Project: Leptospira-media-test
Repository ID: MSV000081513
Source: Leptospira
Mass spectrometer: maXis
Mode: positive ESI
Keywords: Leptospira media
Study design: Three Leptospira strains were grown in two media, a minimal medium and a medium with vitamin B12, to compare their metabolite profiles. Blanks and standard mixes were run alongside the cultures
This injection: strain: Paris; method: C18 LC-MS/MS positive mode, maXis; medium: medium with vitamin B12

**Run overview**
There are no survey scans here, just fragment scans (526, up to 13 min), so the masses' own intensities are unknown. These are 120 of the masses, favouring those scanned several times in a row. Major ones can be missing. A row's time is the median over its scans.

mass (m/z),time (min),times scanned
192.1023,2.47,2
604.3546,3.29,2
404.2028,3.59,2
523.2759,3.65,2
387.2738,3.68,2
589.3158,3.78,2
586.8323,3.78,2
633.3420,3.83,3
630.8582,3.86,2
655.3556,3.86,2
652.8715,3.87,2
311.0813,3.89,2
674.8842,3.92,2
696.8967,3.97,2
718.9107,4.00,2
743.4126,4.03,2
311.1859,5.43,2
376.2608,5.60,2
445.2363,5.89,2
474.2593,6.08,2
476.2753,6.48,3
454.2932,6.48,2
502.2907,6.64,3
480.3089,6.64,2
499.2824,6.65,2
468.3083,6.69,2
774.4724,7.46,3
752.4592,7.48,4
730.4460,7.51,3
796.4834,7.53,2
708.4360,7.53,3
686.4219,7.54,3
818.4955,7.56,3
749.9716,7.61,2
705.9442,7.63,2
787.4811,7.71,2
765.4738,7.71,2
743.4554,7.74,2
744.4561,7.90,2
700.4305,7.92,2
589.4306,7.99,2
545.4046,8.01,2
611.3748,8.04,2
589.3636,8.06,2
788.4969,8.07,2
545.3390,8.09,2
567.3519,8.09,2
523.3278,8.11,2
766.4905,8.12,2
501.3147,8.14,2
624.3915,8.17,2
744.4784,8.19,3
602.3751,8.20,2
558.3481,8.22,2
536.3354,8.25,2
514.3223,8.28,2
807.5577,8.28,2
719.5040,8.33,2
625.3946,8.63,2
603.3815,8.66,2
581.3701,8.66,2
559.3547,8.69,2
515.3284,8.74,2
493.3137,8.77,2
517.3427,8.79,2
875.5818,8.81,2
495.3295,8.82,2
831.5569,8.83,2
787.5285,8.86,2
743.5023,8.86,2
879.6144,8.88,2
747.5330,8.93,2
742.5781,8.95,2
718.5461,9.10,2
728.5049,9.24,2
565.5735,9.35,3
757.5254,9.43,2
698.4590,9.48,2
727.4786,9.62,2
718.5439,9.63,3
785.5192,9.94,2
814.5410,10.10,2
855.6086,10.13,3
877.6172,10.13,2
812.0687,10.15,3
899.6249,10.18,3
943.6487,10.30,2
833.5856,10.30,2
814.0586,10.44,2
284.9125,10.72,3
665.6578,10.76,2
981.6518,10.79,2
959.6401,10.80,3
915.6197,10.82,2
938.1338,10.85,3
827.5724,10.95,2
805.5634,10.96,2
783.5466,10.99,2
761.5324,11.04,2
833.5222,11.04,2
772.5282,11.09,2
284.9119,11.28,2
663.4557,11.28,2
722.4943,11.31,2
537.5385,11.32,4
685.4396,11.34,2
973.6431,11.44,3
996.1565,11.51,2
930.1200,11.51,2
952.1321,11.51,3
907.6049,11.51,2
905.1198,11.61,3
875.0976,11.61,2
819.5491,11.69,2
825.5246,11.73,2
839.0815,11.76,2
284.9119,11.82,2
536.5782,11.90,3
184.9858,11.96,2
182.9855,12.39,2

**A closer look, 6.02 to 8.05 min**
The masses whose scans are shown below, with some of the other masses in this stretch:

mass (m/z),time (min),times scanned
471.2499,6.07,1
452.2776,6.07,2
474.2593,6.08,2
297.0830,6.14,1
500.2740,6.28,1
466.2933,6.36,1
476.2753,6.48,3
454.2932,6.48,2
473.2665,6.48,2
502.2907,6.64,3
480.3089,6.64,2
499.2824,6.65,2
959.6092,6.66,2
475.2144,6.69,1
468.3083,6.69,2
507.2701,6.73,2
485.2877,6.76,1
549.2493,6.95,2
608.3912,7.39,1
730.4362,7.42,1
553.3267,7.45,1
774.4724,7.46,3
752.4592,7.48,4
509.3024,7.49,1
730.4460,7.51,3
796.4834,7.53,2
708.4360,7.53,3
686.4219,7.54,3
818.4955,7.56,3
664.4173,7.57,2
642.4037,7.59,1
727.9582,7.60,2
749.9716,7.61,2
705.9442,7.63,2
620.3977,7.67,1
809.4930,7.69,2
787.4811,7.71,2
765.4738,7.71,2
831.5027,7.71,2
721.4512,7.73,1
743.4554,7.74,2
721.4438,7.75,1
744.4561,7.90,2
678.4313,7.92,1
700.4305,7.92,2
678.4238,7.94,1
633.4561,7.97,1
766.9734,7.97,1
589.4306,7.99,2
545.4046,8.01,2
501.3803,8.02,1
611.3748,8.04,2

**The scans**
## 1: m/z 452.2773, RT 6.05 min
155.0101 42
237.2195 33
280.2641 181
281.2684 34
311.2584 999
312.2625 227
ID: Fragments are those of a lysophosphatidylethanolamine. Mass fits LPE 16:1, C21H42NO7P, as [M+H]+. Double-bond position and branching are not determined.
Assigned peaks: 311.2584 C19H35O3+ (loss of C2H8NO4P) | 280.2641 C18H34NO+ (loss of C3H9O6P) | 155.0101 C3H8O5P+

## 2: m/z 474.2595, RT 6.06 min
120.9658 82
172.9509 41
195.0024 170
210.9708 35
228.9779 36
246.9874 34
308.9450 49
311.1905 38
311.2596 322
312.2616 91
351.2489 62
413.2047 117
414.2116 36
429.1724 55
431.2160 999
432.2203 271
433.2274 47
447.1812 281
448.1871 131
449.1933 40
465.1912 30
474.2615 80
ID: Comes out with scan 1, and the two masses fit one molecule, C21H42NO7P, as [M+H]+ there and [M+Na]+ here. A weak lead: LPE 16:1, C21H42NO7P, [M+Na]+. (p = 0.53).
Assigned peaks: 474.2615 C21H42NNaO7P+ precursor | 431.2160 C19H37NaO7P+ (loss of C2H5N) | 413.2047 C19H35NaO6P+ (loss of C2H7NO) | 351.2489 C19H36NaO4+ (loss of C2H6NO3P) | 311.2596 C19H35O3+ (loss of C2H7NNaO4P) | 195.0024 C3H9NaO6P+

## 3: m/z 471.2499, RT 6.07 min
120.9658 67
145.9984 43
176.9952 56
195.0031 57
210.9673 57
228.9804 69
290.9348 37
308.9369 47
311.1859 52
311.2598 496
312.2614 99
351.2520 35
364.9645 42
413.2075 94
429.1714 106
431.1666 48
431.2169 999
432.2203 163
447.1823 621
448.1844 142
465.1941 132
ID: Best ion formula, uncertain: C22H41NaO7P+. This ion alone may not settle the call. (p = 0.55).
Assigned peaks: 311.2598 C19H35O3+ (loss of C3H6NaO4P) | 195.0031 C3H9NaO6P+

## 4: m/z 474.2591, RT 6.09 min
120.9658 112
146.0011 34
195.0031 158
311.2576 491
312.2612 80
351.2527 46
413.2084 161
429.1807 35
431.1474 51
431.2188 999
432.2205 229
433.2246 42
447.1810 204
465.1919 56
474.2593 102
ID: Appears at about the same time as scan 1, and together they fit one molecule, C21H42NO7P, as [M+H]+ there and [M+Na]+ here. A weak lead: LPE 16:1, C21H42NO7P, [M+Na]+. (p = 0.51).
Assigned peaks: 474.2593 C21H42NNaO7P+ precursor | 431.2188 C19H37NaO7P+ (loss of C2H5N) | 413.2084 C19H35NaO6P+ (loss of C2H7NO) | 311.2576 C19H35O3+ (loss of C2H7NNaO4P) | 195.0031 C3H9NaO6P+

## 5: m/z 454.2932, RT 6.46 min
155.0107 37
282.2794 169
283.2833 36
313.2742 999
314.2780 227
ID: Level 3: LPE 16:0 | C21H44NO7P | [M+H]+. The spectrum gives chain length, not branching or attachment site.
Assigned peaks: 313.2742 C19H37O3+ (loss of C2H8NO4P) | 282.2794 C18H36NO+ (loss of C3H9O6P)

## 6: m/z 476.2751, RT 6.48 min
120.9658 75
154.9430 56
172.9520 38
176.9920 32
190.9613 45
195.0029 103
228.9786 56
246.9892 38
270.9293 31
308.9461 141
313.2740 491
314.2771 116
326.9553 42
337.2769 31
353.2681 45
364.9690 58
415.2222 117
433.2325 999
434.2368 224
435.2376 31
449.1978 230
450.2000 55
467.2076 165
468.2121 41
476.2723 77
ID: Comes out with scan 5, and together they fit one molecule, C21H44NO7P, as [M+H]+ there and [M+Na]+ here. A weak lead: LPE 16:0, C21H44NO7P, [M+Na]+. (p = 0.59).
Assigned peaks: 476.2723 C21H44NNaO7P+ precursor | 433.2325 C19H39NaO7P+ (loss of C2H5N) | 415.2222 C19H37NaO6P+ (loss of C2H7NO) | 313.2740 C19H37O3+ (loss of C2H7NNaO4P) | 195.0029 C3H9NaO6P+

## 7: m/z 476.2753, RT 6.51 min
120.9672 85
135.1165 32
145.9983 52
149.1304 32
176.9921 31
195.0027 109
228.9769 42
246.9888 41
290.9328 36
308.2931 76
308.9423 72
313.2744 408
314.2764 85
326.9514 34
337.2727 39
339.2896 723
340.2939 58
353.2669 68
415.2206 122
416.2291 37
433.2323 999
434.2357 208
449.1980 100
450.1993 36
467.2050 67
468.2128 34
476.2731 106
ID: Elutes with scan 5, and together they fit one molecule, C21H44NO7P, as [M+H]+ there and [M+Na]+ here. Probably LPE 16:0, C21H44NO7P, as [M+Na]+. (p = 0.89).
Assigned peaks: 476.2731 C21H44NNaO7P+ precursor | 433.2323 C19H39NaO7P+ (loss of C2H5N) | 415.2206 C19H37NaO6P+ (loss of C2H7NO) | 353.2669 C19H38NaO4+ (loss of C2H6NO3P) | 313.2744 C19H37O3+ (loss of C2H7NNaO4P) | 195.0027 C3H9NaO6P+ | 145.9983 C2H6NNaO3P+

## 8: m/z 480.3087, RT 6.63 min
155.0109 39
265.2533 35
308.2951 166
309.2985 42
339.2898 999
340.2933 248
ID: Fragments are those of a lysophosphatidylethanolamine. Mass fits LPE 18:1, C23H46NO7P, as [M+H]+. The chain is known only by its carbons and double bonds.
Assigned peaks: 339.2898 C21H39O3+ (loss of C2H8NO4P) | 308.2951 C20H38NO+ (loss of C3H9O6P)

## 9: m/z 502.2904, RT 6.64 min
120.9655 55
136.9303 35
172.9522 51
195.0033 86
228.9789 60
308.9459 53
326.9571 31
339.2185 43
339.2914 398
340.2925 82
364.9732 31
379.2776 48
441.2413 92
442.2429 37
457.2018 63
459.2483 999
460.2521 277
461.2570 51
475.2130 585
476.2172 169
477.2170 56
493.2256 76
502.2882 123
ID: Appears at about the same time as scan 8, and the two masses fit one molecule, C23H46NO7P, as [M+H]+ there and [M+Na]+ here. So this ion is probably C23H46NNaO7P+.
Assigned peaks: 502.2882 C23H46NNaO7P+ precursor | 459.2483 C21H41NaO7P+ (loss of C2H5N) | 195.0033 C3H9NaO6P+

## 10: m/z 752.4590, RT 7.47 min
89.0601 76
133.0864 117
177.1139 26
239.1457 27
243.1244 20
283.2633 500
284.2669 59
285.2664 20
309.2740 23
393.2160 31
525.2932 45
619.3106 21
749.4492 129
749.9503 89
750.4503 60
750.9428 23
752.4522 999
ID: By mass alone: 89.0601 C4H9O2+. Often a marker: 89.0601 (polyethylene glycol unit); isomers are possible.

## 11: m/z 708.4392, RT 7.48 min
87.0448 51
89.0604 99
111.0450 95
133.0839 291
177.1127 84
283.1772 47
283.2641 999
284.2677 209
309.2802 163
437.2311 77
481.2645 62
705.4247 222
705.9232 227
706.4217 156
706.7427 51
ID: By mass alone: 89.0604 C4H9O2+, 87.0448 C4H7O2+.

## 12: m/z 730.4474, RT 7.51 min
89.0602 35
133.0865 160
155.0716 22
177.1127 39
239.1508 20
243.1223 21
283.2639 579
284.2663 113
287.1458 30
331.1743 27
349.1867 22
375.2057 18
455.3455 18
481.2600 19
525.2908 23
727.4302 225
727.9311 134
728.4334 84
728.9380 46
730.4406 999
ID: By mass alone: 89.0602 C4H9O2+.

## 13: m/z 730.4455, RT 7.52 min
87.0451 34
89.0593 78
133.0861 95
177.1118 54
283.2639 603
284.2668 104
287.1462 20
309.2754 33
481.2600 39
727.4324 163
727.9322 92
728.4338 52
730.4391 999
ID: By mass alone: 89.0593 C4H9O2+.

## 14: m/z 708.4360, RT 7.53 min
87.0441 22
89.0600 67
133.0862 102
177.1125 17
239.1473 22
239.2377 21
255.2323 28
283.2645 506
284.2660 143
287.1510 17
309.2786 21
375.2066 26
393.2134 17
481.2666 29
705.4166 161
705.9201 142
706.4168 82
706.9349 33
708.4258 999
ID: By mass alone: 89.0600 C4H9O2+.

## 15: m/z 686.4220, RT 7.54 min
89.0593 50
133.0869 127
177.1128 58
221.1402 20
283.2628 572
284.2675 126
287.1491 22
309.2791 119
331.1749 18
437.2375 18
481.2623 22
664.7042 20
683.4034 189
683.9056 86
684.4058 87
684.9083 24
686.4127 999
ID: By mass alone: 89.0593 C4H9O2+. Tentative formulas, best first: C37H61NNaO9+ 0.12.

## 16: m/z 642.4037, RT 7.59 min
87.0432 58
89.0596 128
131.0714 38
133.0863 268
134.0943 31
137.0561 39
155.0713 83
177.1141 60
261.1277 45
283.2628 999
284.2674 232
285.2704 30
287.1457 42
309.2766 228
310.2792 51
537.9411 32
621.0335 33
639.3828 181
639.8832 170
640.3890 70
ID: By mass alone: 89.0596 C4H9O2+, 87.0432 C4H7O2+.

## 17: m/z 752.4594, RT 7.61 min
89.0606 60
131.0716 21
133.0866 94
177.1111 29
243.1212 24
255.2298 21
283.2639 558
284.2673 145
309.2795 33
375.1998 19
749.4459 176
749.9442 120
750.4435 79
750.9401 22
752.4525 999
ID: By mass alone: 89.0606 C4H9O2+.

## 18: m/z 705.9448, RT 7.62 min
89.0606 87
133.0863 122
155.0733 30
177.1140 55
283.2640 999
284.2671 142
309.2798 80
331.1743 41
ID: By mass alone: 89.0606 C4H9O2+.

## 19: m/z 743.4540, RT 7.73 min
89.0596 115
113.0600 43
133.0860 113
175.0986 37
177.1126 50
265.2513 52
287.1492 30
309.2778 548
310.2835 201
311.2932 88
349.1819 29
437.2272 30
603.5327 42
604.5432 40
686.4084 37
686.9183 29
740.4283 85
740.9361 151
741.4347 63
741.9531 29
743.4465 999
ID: By mass alone: 113.0600 C6H9O2+, 89.0596 C4H9O2+. Often a marker: 89.0596 (polyethylene glycol unit); isomers are possible.

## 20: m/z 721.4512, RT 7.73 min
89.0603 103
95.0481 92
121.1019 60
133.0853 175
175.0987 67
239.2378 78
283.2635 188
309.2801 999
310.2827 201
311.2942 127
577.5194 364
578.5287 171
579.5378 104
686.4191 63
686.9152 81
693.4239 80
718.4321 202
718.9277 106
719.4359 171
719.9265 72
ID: By mass alone: 121.1019 C9H13+, 89.0603 C4H9O2+.

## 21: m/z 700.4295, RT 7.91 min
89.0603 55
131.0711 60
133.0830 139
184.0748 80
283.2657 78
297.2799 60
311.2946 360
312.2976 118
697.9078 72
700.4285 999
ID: By mass alone: 131.0711 C6H11O3+, 89.0603 C4H9O2+. Often a marker: 89.0603 (polyethylene glycol unit); isomers are possible.

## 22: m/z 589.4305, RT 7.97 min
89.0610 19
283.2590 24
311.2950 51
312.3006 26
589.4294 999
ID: Best ion formula, uncertain: C32H61O9+. (p = 0.55).
Candidates, with the chance of each: CCCCCCCCCCCCCCCCCC(=O)OCCOCCOCCOCCOC(=O)CCCCC(=O)O as [M+H]+, p=33% | polysorbate 60, CCCCCCCCCCCCCCCCCC(=O)OCCOCC(OCCO)C1OCC(OCCO)C1OCCO as [M+H-H2O]+, p=4% | something else, p=63%

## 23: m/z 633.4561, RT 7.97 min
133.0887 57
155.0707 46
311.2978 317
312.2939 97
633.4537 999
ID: Best ion formula, uncertain: C34H65O10+. A better scan would help confirm this.

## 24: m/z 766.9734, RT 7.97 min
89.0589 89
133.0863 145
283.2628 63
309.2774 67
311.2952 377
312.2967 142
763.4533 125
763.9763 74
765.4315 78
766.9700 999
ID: By mass alone: 89.0589 C4H9O2+. Often a marker: 89.0589 (polyethylene glycol unit); isomers are possible.

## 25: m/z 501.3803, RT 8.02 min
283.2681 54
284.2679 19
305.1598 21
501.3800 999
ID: Best ion formula, uncertain: C28H53O7+.

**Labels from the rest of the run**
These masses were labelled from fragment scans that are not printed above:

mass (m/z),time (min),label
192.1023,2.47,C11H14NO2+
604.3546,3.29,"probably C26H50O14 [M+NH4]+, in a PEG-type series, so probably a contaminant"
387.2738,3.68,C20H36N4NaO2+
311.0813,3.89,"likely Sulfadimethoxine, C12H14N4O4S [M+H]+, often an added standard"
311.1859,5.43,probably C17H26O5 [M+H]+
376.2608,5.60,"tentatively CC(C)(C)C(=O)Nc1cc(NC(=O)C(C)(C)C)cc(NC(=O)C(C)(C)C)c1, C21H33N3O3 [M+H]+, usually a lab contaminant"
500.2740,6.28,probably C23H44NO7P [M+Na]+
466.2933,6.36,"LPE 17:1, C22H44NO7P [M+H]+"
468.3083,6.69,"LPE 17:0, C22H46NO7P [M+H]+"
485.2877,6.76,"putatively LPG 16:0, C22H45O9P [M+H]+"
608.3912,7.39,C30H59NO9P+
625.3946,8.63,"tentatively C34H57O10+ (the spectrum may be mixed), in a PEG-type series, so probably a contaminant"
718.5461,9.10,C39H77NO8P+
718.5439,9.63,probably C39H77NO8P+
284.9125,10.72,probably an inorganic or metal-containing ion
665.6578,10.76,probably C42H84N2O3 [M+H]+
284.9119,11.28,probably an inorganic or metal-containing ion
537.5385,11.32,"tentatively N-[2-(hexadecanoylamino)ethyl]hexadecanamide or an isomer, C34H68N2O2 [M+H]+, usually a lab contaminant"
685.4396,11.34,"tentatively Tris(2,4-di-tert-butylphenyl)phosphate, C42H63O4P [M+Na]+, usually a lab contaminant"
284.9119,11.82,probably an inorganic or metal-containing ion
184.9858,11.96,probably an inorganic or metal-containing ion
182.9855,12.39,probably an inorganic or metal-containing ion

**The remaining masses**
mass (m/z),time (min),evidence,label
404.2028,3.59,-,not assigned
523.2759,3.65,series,"probably a PEG-type polymer or detergent, in a series 44.026 Da apart in neutral mass"
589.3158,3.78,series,"probably a PEG-type polymer or detergent, in a series 44.026 Da apart in neutral mass"
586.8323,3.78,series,"probably a PEG-type polymer or detergent, in a series 44.026 Da apart in neutral mass"
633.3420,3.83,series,"probably a PEG-type polymer or detergent, in a series 44.026 Da apart in neutral mass"
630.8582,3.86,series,"probably a PEG-type polymer or detergent, in a series 44.026 Da apart in neutral mass"
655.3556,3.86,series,"probably a PEG-type polymer or detergent, in a series 44.026 Da apart in neutral mass"
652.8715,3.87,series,"probably a PEG-type polymer or detergent, in a series 44.026 Da apart in neutral mass"
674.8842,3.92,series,"probably a PEG-type polymer or detergent, in a series 44.026 Da apart in neutral mass"
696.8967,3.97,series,"probably a PEG-type polymer or detergent, in a series 44.026 Da apart in neutral mass"
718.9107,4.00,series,"probably a PEG-type polymer or detergent, in a series 44.026 Da apart in neutral mass"
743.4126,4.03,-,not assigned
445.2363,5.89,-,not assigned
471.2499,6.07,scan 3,tentatively C22H41NaO7P+
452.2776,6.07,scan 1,"LPE 16:1, C21H42NO7P [M+H]+"
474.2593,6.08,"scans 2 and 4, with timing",probably [M+Na]+ of the molecule that gives 452.2776 (LPE 16:1)
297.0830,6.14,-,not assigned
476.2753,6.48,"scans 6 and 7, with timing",probably [M+Na]+ of the molecule that gives 454.2932 (LPE 16:0)
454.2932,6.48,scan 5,"LPE 16:0, C21H44NO7P [M+H]+"
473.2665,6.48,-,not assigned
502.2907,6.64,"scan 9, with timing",probably [M+Na]+ of the molecule that gives 480.3089 (LPE 18:1)
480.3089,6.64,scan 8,"LPE 18:1, C23H46NO7P [M+H]+"
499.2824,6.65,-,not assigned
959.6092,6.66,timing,probably [2M+H]+ of the molecule that gives 480.3089 (LPE 18:1)
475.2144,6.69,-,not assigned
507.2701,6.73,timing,probably [M+Na]+ of the molecule that gives 485.2877 (putatively LPG 16:0)
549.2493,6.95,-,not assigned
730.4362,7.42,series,"probably a PEG-type polymer or detergent, in a series 44.026 Da apart in neutral mass"
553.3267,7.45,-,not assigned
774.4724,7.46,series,"probably a PEG-type polymer or detergent, in a series 44.026 Da apart in neutral mass"
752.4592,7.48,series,"probably a PEG-type polymer or detergent, in a series 44.026 Da apart in neutral mass"
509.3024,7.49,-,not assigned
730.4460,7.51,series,"probably a PEG-type polymer or detergent, in a series 44.026 Da apart in neutral mass"
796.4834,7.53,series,"probably a PEG-type polymer or detergent, in a series 44.026 Da apart in neutral mass"
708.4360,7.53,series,"probably a PEG-type polymer or detergent, in a series 44.026 Da apart in neutral mass"
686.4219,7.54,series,"probably a PEG-type polymer or detergent, in a series 44.026 Da apart in neutral mass"
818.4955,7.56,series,"probably a PEG-type polymer or detergent, in a series 44.026 Da apart in neutral mass"
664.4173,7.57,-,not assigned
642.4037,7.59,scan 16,not assigned
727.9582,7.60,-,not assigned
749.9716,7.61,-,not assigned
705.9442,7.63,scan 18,not assigned
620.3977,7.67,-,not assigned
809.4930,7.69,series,"probably a PEG-type polymer or detergent, in a series 44.026 Da apart in neutral mass"
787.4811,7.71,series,"probably a PEG-type polymer or detergent, in a series 44.026 Da apart in neutral mass"
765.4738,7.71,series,"probably a PEG-type polymer or detergent, in a series 44.026 Da apart in neutral mass"
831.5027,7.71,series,"probably a PEG-type polymer or detergent, in a series 44.026 Da apart in neutral mass"
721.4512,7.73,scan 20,not assigned
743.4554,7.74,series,"probably a PEG-type polymer or detergent, in a series 44.026 Da apart in neutral mass"
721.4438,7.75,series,"probably a PEG-type polymer or detergent, in a series 44.026 Da apart in neutral mass"
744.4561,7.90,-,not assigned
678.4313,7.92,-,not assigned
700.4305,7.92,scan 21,not assigned
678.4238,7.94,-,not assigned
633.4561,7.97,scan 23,tentatively C34H65O10+
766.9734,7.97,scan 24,not assigned
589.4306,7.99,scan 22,tentatively C32H61O9+
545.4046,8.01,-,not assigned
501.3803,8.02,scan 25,tentatively C28H53O7+
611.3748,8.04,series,"probably a PEG-type polymer or detergent, in a series 44.026 Da apart in neutral mass"
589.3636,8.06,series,"probably a PEG-type polymer or detergent, in a series 44.026 Da apart in neutral mass"
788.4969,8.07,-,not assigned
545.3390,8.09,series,"probably a PEG-type polymer or detergent, in a series 44.026 Da apart in neutral mass"
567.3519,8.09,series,"probably a PEG-type polymer or detergent, in a series 44.026 Da apart in neutral mass"
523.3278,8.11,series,"probably a PEG-type polymer or detergent, in a series 44.026 Da apart in neutral mass"
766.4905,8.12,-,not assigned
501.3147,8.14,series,"probably a PEG-type polymer or detergent, in a series 44.026 Da apart in neutral mass"
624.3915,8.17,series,"probably a PEG-type polymer or detergent, in a series 44.026 Da apart in neutral mass"
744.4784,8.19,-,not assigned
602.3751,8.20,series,"probably a PEG-type polymer or detergent, in a series 44.026 Da apart in neutral mass"
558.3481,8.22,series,"probably a PEG-type polymer or detergent, in a series 44.026 Da apart in neutral mass"
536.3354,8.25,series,"probably a PEG-type polymer or detergent, in a series 44.026 Da apart in neutral mass"
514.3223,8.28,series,"probably a PEG-type polymer or detergent, in a series 44.026 Da apart in neutral mass"
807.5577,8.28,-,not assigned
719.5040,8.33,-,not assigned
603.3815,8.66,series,"probably a PEG-type polymer or detergent, in a series 44.026 Da apart in neutral mass"
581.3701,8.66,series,"probably a PEG-type polymer or detergent, in a series 44.026 Da apart in neutral mass"
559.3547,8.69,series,"probably a PEG-type polymer or detergent, in a series 44.026 Da apart in neutral mass"
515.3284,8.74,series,"probably a PEG-type polymer or detergent, in a series 44.026 Da apart in neutral mass"
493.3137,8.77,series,"probably a PEG-type polymer or detergent, in a series 44.026 Da apart in neutral mass"
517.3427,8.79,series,"probably a PEG-type polymer or detergent, in a series 44.026 Da apart in neutral mass"
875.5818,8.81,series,"probably a PEG-type polymer or detergent, in a series 44.026 Da apart in neutral mass"
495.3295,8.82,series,"probably a PEG-type polymer or detergent, in a series 44.026 Da apart in neutral mass"
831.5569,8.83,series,"probably a PEG-type polymer or detergent, in a series 44.026 Da apart in neutral mass"
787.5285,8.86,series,"probably a PEG-type polymer or detergent, in a series 44.026 Da apart in neutral mass"
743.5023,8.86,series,"probably a PEG-type polymer or detergent, in a series 44.026 Da apart in neutral mass"
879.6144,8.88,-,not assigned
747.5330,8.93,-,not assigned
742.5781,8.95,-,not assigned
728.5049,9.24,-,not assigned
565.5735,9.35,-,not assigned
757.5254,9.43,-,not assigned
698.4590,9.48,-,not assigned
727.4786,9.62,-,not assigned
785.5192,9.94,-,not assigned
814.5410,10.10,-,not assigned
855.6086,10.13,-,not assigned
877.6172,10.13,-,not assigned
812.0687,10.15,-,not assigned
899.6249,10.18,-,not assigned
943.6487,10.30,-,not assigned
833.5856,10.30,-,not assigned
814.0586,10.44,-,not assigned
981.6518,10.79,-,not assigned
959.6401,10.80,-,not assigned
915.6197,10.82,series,"probably a PEG-type polymer or detergent, in a series 44.026 Da apart in neutral mass"
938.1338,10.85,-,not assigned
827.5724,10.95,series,"probably a PEG-type polymer or detergent, in a series 44.026 Da apart in neutral mass"
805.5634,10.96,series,"probably a PEG-type polymer or detergent, in a series 44.026 Da apart in neutral mass"
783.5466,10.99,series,"probably a PEG-type polymer or detergent, in a series 44.026 Da apart in neutral mass"
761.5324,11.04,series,"probably a PEG-type polymer or detergent, in a series 44.026 Da apart in neutral mass"
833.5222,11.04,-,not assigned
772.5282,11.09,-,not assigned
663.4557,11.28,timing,"probably [M+H]+ of the molecule that gives 685.4396 (tentatively Tris(2,4-di-tert-butylphenyl)phosphate), usually a lab contaminant"
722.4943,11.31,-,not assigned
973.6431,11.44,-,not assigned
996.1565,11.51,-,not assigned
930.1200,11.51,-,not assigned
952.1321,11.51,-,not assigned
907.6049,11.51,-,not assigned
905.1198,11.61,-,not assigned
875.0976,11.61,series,"probably a PEG-type polymer or detergent, in a series 44.026 Da apart in neutral mass"
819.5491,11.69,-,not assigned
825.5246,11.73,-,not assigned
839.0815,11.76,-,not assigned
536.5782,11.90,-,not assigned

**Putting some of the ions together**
- At 6.07 min, 2 masses probably come from one molecule, LPE 16:1 (C21H42NO7P): 452.2776 [M+H]+ and 474.2593 [M+Na]+.
- At 6.48 min, 2 masses probably come from one molecule, LPE 16:0 (C21H44NO7P): 454.2932 [M+H]+ and 476.2753 [M+Na]+.
- At 6.64 min, 3 masses probably come from one molecule, LPE 18:1 (C23H46NO7P): 480.3089 [M+H]+, 502.2907 [M+Na]+ and 959.6092 [2M+H]+.
- At 6.76 min, 2 masses probably come from one molecule, putatively LPG 16:0 (C22H45O9P): 485.2877 [M+H]+ and 507.2701 [M+Na]+.
- At 11.34 min, 2 masses probably come from one molecule, tentatively Tris(2,4-di-tert-butylphenyl)phosphate (C42H63O4P), usually a lab contaminant: 685.4396 [M+Na]+ and 663.4557 [M+H]+.